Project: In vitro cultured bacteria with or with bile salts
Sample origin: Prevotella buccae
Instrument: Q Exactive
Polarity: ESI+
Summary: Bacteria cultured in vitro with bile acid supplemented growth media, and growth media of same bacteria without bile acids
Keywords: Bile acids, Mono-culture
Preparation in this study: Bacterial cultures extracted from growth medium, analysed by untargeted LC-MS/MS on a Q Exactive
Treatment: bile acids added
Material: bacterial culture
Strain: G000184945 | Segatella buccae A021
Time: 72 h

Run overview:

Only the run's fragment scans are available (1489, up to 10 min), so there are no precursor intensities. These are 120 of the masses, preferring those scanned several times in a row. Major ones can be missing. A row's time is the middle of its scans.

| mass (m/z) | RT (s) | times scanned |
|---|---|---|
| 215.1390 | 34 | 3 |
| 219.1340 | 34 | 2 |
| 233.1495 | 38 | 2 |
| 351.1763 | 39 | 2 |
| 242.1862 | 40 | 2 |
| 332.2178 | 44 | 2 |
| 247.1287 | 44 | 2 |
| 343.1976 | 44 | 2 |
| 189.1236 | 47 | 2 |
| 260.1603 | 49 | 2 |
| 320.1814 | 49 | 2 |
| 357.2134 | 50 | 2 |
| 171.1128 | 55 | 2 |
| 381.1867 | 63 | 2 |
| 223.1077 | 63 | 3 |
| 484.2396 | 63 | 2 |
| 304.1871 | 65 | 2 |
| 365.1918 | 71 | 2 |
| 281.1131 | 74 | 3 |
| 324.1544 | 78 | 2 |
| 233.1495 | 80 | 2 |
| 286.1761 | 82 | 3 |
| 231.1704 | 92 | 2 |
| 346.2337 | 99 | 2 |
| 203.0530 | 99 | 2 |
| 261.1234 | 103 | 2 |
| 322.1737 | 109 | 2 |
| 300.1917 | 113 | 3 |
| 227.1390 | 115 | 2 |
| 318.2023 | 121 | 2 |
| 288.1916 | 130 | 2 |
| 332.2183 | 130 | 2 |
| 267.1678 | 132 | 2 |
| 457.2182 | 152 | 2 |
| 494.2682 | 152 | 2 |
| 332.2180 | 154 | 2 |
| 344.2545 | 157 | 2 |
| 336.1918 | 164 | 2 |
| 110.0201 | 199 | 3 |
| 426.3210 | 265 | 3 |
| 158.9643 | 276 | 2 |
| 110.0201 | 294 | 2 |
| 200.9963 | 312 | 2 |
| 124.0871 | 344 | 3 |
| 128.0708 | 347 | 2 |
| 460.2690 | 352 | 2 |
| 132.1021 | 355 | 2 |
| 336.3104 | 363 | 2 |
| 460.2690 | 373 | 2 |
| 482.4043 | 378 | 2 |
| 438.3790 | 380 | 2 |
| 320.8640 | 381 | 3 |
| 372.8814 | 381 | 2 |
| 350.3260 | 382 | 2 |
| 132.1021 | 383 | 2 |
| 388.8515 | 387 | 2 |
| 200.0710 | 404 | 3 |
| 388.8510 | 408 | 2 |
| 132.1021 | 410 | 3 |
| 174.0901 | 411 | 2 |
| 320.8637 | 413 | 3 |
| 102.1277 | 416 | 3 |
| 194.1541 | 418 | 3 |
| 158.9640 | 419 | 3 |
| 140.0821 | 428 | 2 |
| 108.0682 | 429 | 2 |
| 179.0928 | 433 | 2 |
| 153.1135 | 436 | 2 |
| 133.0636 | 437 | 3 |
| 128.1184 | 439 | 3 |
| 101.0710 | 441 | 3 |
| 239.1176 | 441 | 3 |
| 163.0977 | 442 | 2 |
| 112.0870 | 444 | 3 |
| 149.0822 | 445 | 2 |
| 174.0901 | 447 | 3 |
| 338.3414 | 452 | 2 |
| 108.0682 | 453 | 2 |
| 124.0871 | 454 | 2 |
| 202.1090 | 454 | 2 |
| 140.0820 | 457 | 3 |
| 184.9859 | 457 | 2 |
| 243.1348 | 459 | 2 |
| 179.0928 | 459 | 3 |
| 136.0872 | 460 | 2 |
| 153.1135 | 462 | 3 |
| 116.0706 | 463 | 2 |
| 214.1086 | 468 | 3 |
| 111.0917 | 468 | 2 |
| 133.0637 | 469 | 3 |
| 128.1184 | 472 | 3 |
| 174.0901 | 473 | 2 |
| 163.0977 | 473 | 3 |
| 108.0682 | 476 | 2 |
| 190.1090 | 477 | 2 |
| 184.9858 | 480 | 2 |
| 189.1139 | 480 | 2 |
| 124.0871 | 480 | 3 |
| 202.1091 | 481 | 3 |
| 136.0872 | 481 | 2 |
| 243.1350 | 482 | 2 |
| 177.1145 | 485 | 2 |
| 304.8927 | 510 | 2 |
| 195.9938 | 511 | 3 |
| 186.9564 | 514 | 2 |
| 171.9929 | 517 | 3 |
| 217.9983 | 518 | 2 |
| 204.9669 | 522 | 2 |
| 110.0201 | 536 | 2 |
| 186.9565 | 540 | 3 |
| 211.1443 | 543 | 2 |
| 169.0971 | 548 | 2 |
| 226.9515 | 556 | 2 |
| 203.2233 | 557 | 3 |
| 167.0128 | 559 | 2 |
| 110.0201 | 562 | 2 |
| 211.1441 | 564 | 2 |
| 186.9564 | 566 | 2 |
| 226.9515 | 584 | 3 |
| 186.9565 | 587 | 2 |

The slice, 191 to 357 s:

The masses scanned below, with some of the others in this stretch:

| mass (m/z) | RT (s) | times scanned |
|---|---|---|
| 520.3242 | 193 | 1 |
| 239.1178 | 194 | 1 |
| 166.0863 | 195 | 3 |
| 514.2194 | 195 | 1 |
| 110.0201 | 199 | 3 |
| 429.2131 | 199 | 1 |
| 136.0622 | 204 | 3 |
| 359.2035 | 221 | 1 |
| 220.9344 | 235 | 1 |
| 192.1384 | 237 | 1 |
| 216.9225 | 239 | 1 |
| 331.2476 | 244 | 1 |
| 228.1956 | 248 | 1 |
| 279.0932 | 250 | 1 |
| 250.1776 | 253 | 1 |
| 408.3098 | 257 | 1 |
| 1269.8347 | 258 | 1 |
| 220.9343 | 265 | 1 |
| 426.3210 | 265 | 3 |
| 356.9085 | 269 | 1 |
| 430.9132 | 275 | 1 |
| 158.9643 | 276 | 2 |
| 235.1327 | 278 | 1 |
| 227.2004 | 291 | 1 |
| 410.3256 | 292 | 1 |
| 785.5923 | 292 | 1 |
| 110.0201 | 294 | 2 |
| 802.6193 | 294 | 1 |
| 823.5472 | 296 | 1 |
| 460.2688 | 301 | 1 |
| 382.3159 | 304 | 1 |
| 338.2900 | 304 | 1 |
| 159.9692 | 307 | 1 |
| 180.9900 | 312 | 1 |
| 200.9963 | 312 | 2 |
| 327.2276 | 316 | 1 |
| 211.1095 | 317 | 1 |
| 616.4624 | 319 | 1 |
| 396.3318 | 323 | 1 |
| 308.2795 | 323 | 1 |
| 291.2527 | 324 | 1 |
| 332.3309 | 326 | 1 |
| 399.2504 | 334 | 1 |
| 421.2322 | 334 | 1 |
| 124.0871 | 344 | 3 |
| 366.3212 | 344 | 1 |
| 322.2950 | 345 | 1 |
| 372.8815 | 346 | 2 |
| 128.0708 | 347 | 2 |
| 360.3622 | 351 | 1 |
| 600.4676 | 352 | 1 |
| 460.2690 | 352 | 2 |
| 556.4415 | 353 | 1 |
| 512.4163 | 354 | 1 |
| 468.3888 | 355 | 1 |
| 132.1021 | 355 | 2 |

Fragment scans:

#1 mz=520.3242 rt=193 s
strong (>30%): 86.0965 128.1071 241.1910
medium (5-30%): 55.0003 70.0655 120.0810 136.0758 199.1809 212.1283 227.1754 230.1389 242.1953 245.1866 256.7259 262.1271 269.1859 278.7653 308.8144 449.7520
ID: Low-mass fragments fit 136.0758 C8H10NO+, 128.1071 C7H14NO+, 120.0810 C8H10N+, 86.0965 C5H12N+, 70.0655 C4H8N+.

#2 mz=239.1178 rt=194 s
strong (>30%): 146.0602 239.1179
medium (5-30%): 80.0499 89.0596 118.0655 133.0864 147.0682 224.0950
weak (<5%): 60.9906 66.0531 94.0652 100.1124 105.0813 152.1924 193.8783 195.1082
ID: Ion C15H15N2O+, likely [M+H]+ of C15H14N2O; structure open. Estimated probability 0.73.
Fragment ions:
80.0499 C5H6N+
94.0652 C6H8N+
118.0655 C8H8N+
146.0602 C9H8NO+ (C6H7N lost)
147.0682 C9H9NO+•
224.0950 C14H12N2O+•
239.1179 C15H15N2O+ (precursor)

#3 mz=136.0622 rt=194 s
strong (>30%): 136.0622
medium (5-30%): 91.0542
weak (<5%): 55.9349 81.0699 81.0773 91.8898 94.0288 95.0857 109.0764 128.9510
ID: Best ion formula, uncertain: C5H6N5+. This scan alone may not settle the call.

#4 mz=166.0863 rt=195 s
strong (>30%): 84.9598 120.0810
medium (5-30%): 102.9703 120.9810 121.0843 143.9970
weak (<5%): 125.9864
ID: Composition C9H12NO2+; not identified further. This scan alone may not settle the call. Much of the strong signal is not assigned to this ion.

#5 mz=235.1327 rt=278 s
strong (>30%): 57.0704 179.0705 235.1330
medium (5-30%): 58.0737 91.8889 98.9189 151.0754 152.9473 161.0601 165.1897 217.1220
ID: Composition C14H19O3+; not identified further. Estimated probability 1.00.
Fragment ions:
57.0704 C4H9+
151.0754 C9H11O2+ (C5H8O lost)
161.0601 C10H9O2+ (C4H10O lost)
179.0705 C10H11O3+ (C4H8 lost)
217.1220 C14H17O2+ (H2O lost)
235.1330 C14H19O3+ (precursor)

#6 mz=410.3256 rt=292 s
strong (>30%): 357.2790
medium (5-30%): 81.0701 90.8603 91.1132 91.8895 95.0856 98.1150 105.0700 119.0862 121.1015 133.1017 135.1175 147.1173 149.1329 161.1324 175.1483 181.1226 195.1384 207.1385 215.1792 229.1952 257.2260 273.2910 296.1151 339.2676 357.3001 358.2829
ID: Tentative: ChenoDeoxyCholic acid (C24H40O4, [M+NH4]+), OC1CC2CC(O)CCC2(C)C2CCC3(C)C(C(C)CCC(=O)O)CCC3C12, or a close isomer. Ambiguous: Deoxycholic acid (CC(CCC(=O)O)C1CCC2C3CCC4CC(O)CCC4(C)C3CC(O)C12C) fits too. Belongs to Lipids and lipid-like molecules > Steroids and steroid derivatives.
Fragment ions:
81.0701 C6H9+
95.0856 C7H11+
105.0700 C8H9+
119.0862 C9H11+
121.1015 C9H13+
133.1017 C10H13+
135.1175 C10H15+
147.1173 C11H15+
149.1329 C11H17+
161.1324 C12H17+
175.1483 C13H19+
181.1226 C11H17O2+
195.1384 C12H19O2+
207.1385 C13H19O2+
215.1792 C16H23+
339.2676 C24H35O+
357.2790 C24H37O2+ (2 H2O + NH3 lost)

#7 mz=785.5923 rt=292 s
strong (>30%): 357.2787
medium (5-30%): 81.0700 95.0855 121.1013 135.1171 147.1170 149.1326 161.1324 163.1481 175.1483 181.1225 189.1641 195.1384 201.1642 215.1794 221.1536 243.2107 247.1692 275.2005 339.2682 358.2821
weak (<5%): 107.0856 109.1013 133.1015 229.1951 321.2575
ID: Elutes with scan 6, and the two masses fit one molecule, C24H40O4, as [M+NH4]+ there and [2M+H]+ here. That would make the ion C48H81O8+.
Fragment ions:
81.0700 C6H9+
95.0855 C7H11+
107.0856 C8H11+
109.1013 C8H13+
121.1013 C9H13+
133.1015 C10H13+
135.1171 C10H15+
147.1170 C11H15+
149.1326 C11H17+
161.1324 C12H17+
163.1481 C12H19+
175.1483 C13H19+
181.1225 C11H17O2+
189.1641 C14H21+
195.1384 C12H19O2+
201.1642 C15H21+
215.1794 C16H23+
221.1536 C14H21O2+
229.1951 C17H25+
243.2107 C18H27+
247.1692 C16H23O2+
275.2005 C18H27O2+
321.2575 C24H33+
339.2682 C24H35O+
357.2787 C24H37O2+

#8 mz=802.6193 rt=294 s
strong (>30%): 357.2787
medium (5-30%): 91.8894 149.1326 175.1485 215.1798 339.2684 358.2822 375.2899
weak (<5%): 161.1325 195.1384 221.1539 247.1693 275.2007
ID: Elutes with scan 6, and the two masses fit one molecule, C24H40O4, as [M+NH4]+ there and [2M+NH4]+ here. That would make the ion C48H84NO8+.
Fragment ions:
149.1326 C11H17+
161.1325 C12H17+
175.1485 C13H19+
195.1384 C12H19O2+
215.1798 C16H23+
221.1539 C14H21O2+
247.1693 C16H23O2+
275.2007 C18H27O2+
339.2684 C24H35O+
357.2787 C24H37O2+
375.2899 C24H39O3+

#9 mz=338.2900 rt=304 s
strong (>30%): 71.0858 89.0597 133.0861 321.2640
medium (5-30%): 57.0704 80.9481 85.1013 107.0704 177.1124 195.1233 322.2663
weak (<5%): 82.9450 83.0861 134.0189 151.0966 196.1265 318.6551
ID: Ion C17H40NO5+, likely [M+NH4]+ of C17H36O5; structure open. Estimated probability 0.99. Class: Organooxygen compounds.
Candidates for C17H36O5 [M+NH4]+, with the chance of each:
2-[2-[2-(2-nonoxyethoxy)ethoxy]ethoxy]ethanol, CCCCCCCCCOCCOCCOCCOCCO 0.29
2-[2-[2-[2-(7-methyloctoxy)ethoxy]ethoxy]ethoxy]ethanol, CC(C)CCCCCCOCCOCCOCCOCCO 0.18
2-[2-[2-[2-(6-methyloctoxy)ethoxy]ethoxy]ethoxy]ethanol, CCC(C)CCCCCOCCOCCOCCOCCO 0.09
not listed 0.44
Fragment ions:
57.0704 C4H9+
71.0858 C5H11+
83.0861 C6H11+
85.1013 C6H13+
107.0704 C4H11O3+
151.0966 C6H15O4+
195.1233 C8H19O5+
321.2640 C17H37O5+ (NH3 lost)

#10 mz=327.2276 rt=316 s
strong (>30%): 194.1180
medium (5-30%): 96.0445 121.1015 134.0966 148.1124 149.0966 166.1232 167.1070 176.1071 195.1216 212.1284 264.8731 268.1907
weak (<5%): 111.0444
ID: Ion C17H31N2O4+, likely [M+NH4]+ of C17H27NO4; structure open. Estimated probability 0.99.
Fragment ions:
96.0445 C5H6NO+
111.0444 C6H7O2+
121.1015 C9H13+
134.0966 C9H12N+
148.1124 C10H14N+
149.0966 C10H13O+
166.1232 C10H16NO+
167.1070 C10H15O2+
176.1071 C11H14NO+
194.1180 C11H16NO2+
212.1284 C11H18NO3+
268.1907 C15H26NO3+ (C2H5NO lost)

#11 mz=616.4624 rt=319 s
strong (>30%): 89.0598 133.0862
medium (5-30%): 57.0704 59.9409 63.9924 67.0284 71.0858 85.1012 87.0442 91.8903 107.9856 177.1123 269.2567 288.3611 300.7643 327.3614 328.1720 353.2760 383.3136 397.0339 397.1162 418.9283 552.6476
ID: Ion C30H66NO11+, likely [M+NH4]+ of C30H62O11; structure open. Estimated probability 0.92. Class: Organooxygen compounds.
Candidates for C30H62O11 [M+NH4]+, with the chance of each:
CCCCCCCCCCOCCOCCOCCOCCOCCOCCOCCOCCOCCOCCO 0.48
CC(C)CCCCCCCOCCOCCOCCOCCOCCOCCOCCOCCOCCOCCO (in silico) 0.03
not listed 0.49
Fragment ions:
57.0704 C4H9+
71.0858 C5H11+
85.1012 C6H13+
87.0442 C4H7O2+
89.0598 C4H9O2+
133.0862 C6H13O3+
177.1123 C8H17O4+
327.3614 C22H47O+

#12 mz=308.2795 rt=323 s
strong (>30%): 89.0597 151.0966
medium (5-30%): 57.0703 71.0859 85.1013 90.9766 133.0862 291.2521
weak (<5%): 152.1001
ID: Ion C16H38NO4+, likely [M+NH4]+ of C16H34O4; structure open. Estimated probability 0.98. Class: Organooxygen compounds.
Candidates for C16H34O4 [M+NH4]+, with the chance of each:
2-[2-(2-decoxyethoxy)ethoxy]ethanol, CCCCCCCCCCOCCOCCOCCO 0.49
2-[2-[2-(8-methylnonoxy)ethoxy]ethoxy]ethanol, CC(C)CCCCCCCOCCOCCOCCO 0.14
2-[2-[2-(3-methylnonoxy)ethoxy]ethoxy]ethanol, CCCCCCC(C)CCOCCOCCOCCO 0.06
2-[2-[2-(7-methylnonoxy)ethoxy]ethoxy]ethanol, CCC(C)CCCCCCOCCOCCOCCO 0.04
not listed 0.27
Fragment ions:
57.0703 C4H9+
71.0859 C5H11+
85.1013 C6H13+
151.0966 C6H15O4+

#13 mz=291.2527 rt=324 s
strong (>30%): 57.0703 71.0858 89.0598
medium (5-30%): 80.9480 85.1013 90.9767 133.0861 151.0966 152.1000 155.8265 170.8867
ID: Appears at about the same time as scan 12, and the two masses fit one molecule, C16H34O4, as [M+NH4]+ there and [M+H]+ here. Likely 2-[2-(2-decoxyethoxy)ethoxy]ethanol, CCCCCCCCCCOCCOCCOCCO or a close isomer (C16H34O4, [M+H]+). Estimated probability 0.74. Class: Organooxygen compounds.
Fragment ions:
57.0703 C4H9+
71.0858 C5H11+
85.1013 C6H13+
151.0966 C6H15O4+

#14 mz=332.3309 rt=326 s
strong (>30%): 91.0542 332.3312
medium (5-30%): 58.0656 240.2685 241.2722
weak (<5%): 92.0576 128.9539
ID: [M]+ of C23H42N: Benzyl-dimethyl-tetradecylammonium, CCCCCCCCCCCCCC[N+](C)(C)Cc1ccccc1, or an isomer much like it. Estimated probability 0.97. Class: Benzene and substituted derivatives.
Fragment ions:
58.0656 C3H8N+
91.0542 C7H7+
240.2685 C16H34N+ (C7H8 lost)
332.3312 C23H42N+ (precursor)

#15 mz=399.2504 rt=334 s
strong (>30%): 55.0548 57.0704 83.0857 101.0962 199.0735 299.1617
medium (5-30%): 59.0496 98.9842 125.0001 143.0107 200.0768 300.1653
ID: [M+H]+ of C18H39O7P: Tri(butoxyethyl)phosphate, CCCCOCCOP(=O)(OCCOCCCC)OCCOCCCC. Estimated probability 0.97. Class: Organic phosphoric acids and derivatives.
Candidates for C18H39O7P [M+H]+, with the chance of each:
Tri(butoxyethyl)phosphate, CCCCOCCOP(=O)(OCCOCCCC)OCCOCCCC 0.97
not listed 0.03
Fragment ions:
55.0548 C4H7+
57.0704 C4H9+ from *CCCC
59.0496 C3H7O+
83.0857 C6H11+
98.9842 H4O4P+
101.0962 C6H13O+ from *CCOCCCC
125.0001 C2H6O4P+
143.0107 C2H8O5P+
199.0735 C6H16O5P+
299.1617 C12H28O6P+ from *OP(=O)(OCCOCCCC)OCCOCCCC

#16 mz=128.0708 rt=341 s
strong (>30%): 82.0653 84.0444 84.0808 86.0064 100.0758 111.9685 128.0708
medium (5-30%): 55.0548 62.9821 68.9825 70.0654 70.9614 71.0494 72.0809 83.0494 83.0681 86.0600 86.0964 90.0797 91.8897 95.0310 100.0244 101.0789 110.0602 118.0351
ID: Composition C6H10NO2+; not identified further. Estimated probability 1.00. Class: Carboxylic acids and derivatives.
Candidates for C6H11NO3 [M+H-H2O]+, with the chance of each:
Allysine, NC(CCCC=O)C(=O)O 0.07
5-oxo-norleucine, CC(=O)CCC(N)C(=O)O 0.04
4-amino-5-oxohexanoic acid, CC(=O)C(N)CCC(=O)O 0.04
not listed 0.85
Fragment ions:
55.0548 C4H7+ (C2H3NO2 lost)
70.0654 C4H8N+ (C2H2O2 lost)
71.0494 C4H7O+ (C2H3NO lost)
72.0809 C4H10N+ (C2O2 lost)
82.0653 C5H8N+ (CH2O2 lost)
83.0494 C5H7O+ (CH3NO lost)
84.0444 C4H6NO+ (C2H4O lost)
84.0808 C5H10N+ (CO2 lost)
86.0600 C4H8NO+ (C2H2O lost)
100.0758 C5H10NO+ (CO lost)
110.0602 C6H8NO+ (H2O lost)
128.0708 C6H10NO2+ (precursor)

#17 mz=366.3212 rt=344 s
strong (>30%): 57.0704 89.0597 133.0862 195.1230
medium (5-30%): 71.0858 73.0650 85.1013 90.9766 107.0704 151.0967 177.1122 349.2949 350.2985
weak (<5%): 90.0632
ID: Ion C19H44NO5+, likely [M+NH4]+ of C19H40O5; structure open. Estimated probability 0.99. Class: Organooxygen compounds.
Candidates for C19H40O5 [M+NH4]+, with the chance of each:
2-[2-[2-(2-undecoxyethoxy)ethoxy]ethoxy]ethanol, CCCCCCCCCCCOCCOCCOCCOCCO 0.50
2-[2-[2-[2-(9-methyldecoxy)ethoxy]ethoxy]ethoxy]ethanol, CC(C)CCCCCCCCOCCOCCOCCOCCO 0.04
not listed 0.46
Fragment ions:
57.0704 C4H9+
71.0858 C5H11+
73.0650 C4H9O+
85.1013 C6H13+
107.0704 C4H11O3+
151.0967 C6H15O4+
195.1230 C8H19O5+
349.2949 C19H41O5+ (NH3 lost)

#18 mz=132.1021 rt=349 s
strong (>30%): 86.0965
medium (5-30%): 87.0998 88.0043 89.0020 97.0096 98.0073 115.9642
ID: Ion C6H14NO2+, likely [M+H]+ of C6H13NO2; structure open. Estimated probability 1.00. Class: Carboxylic acids and derivatives.
Candidates for C6H13NO2 [M+H]+, with the chance of each:
Leucine, CC(C)CC(N)C(=O)O 0.13
Isoleucine, CCC(C)C(N)C(=O)O 0.06
Norleucine, CCCCC(N)C(=O)O 0.04
not listed 0.77
Fragment ions:
86.0965 C5H12N+ (CH2O2 lost)

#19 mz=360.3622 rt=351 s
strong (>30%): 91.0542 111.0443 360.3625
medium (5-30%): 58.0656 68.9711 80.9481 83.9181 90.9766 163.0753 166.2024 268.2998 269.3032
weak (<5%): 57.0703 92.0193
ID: Composition C25H46N+; not identified further. Estimated probability 1.00. Class: Benzene and substituted derivatives.
Fragment ions:
57.0703 C4H9+
58.0656 C3H8N+
91.0542 C7H7+
268.2998 C18H38N+ (C7H8 lost)
360.3625 C25H46N+ (precursor)

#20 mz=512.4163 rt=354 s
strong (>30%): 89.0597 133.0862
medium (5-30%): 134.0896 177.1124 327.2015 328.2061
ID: Ion C26H58NO8+, likely [M+NH4]+ of C26H54O8; structure open. Estimated probability 0.96. Class: Organooxygen compounds.
Fragment ions:
89.0597 C4H9O2+
133.0862 C6H13O3+
177.1124 C8H17O4+
327.2015 C14H31O8+

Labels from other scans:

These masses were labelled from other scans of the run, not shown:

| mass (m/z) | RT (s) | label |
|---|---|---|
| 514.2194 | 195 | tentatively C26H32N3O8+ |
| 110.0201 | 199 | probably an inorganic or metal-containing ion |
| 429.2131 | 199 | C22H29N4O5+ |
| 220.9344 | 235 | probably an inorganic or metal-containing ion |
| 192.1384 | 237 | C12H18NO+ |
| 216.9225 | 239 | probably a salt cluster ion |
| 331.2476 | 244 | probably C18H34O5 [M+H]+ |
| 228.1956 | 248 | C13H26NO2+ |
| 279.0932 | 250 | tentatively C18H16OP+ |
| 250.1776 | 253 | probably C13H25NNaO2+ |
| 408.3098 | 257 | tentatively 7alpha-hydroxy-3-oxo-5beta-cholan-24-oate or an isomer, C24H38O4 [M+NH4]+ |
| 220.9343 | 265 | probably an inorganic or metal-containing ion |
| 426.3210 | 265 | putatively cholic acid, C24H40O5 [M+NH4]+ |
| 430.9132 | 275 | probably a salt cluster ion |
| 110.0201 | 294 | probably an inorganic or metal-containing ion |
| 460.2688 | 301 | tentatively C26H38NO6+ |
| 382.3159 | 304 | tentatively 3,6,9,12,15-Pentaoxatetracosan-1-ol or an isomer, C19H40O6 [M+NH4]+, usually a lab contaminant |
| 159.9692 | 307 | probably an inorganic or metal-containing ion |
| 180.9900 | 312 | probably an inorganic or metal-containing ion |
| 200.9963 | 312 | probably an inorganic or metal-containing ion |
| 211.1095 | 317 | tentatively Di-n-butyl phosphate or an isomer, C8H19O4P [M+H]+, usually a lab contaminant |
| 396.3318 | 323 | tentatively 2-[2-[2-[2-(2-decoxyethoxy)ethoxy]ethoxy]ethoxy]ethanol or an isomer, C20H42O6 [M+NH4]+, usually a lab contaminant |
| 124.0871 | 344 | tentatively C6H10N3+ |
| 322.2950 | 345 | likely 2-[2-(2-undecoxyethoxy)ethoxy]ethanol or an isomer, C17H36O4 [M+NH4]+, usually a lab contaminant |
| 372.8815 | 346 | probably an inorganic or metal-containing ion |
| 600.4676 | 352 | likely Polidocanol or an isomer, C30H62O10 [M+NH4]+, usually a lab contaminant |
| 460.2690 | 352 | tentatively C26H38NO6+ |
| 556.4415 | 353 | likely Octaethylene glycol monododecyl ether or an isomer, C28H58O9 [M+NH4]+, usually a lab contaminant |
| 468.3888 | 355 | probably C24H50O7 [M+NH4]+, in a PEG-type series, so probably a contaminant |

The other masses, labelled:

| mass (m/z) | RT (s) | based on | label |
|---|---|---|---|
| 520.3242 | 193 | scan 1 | no label |
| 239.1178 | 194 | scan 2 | probably C15H14N2O [M+H]+ |
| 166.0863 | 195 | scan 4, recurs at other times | probably C9H12NO2+ (the spectrum may be mixed) (perhaps background, or a peak's tail) |
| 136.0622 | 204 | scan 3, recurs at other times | tentatively C5H6N5+ (perhaps background, or a peak's tail) |
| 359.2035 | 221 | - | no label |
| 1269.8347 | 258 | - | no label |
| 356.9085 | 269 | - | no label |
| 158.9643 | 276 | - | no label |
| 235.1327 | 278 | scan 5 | C14H19O3+ |
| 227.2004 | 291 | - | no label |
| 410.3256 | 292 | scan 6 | tentatively ChenoDeoxyCholic acid or an isomer, C24H40O4 [M+NH4]+ |
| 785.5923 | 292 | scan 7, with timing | probably [2M+H]+ of the molecule that gives 410.3256 (tentatively ChenoDeoxyCholic acid or an isomer) |
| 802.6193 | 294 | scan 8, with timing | probably [2M+NH4]+ of the molecule that gives 410.3256 (tentatively ChenoDeoxyCholic acid or an isomer) |
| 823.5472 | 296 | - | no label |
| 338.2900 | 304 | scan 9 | probably C17H36O5 [M+NH4]+ |
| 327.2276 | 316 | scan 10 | probably C17H27NO4 [M+NH4]+ |
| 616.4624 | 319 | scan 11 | probably C30H62O11 [M+NH4]+, in a PEG-type series, so probably a contaminant |
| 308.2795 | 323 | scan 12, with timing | probably [M+NH4]+ of the molecule that gives 291.2527 (likely 2-[2-(2-decoxyethoxy)ethoxy]ethanol or an isomer), usually a lab contaminant |
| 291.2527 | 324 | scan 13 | likely 2-[2-(2-decoxyethoxy)ethoxy]ethanol or an isomer, C16H34O4 [M+H]+, usually a lab contaminant |
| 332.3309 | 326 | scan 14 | Benzyl-dimethyl-tetradecylammonium or an isomer, C23H42N [M]+, usually a lab contaminant |
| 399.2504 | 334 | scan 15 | Tri(butoxyethyl)phosphate, C18H39O7P [M+H]+, usually a lab contaminant |
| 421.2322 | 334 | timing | probably [M+Na]+ of the molecule that gives 399.2504 (Tri(butoxyethyl)phosphate), usually a lab contaminant |
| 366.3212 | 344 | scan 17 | probably C19H40O5 [M+NH4]+ |
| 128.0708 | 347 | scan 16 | C6H10NO2+ |
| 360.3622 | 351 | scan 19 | C25H46N+ |
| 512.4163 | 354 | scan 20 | probably C26H54O8 [M+NH4]+, in a PEG-type series, so probably a contaminant |
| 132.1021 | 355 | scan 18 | probably C6H13NO2 [M+H]+ |

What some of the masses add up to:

- At 292 s, 3 masses probably come from one molecule, tentatively ChenoDeoxyCholic acid or an isomer (C24H40O4): 410.3256 [M+NH4]+, 785.5923 [2M+H]+ and 802.6193 [2M+NH4]+.
- At 324 s, 2 masses probably come from one molecule, likely 2-[2-(2-decoxyethoxy)ethoxy]ethanol or an isomer (C16H34O4), usually a lab contaminant: 291.2527 [M+H]+ and 308.2795 [M+NH4]+.
- At 334 s, 2 masses probably come from one molecule, Tri(butoxyethyl)phosphate (C18H39O7P), usually a lab contaminant: 399.2504 [M+H]+ and 421.2322 [M+Na]+.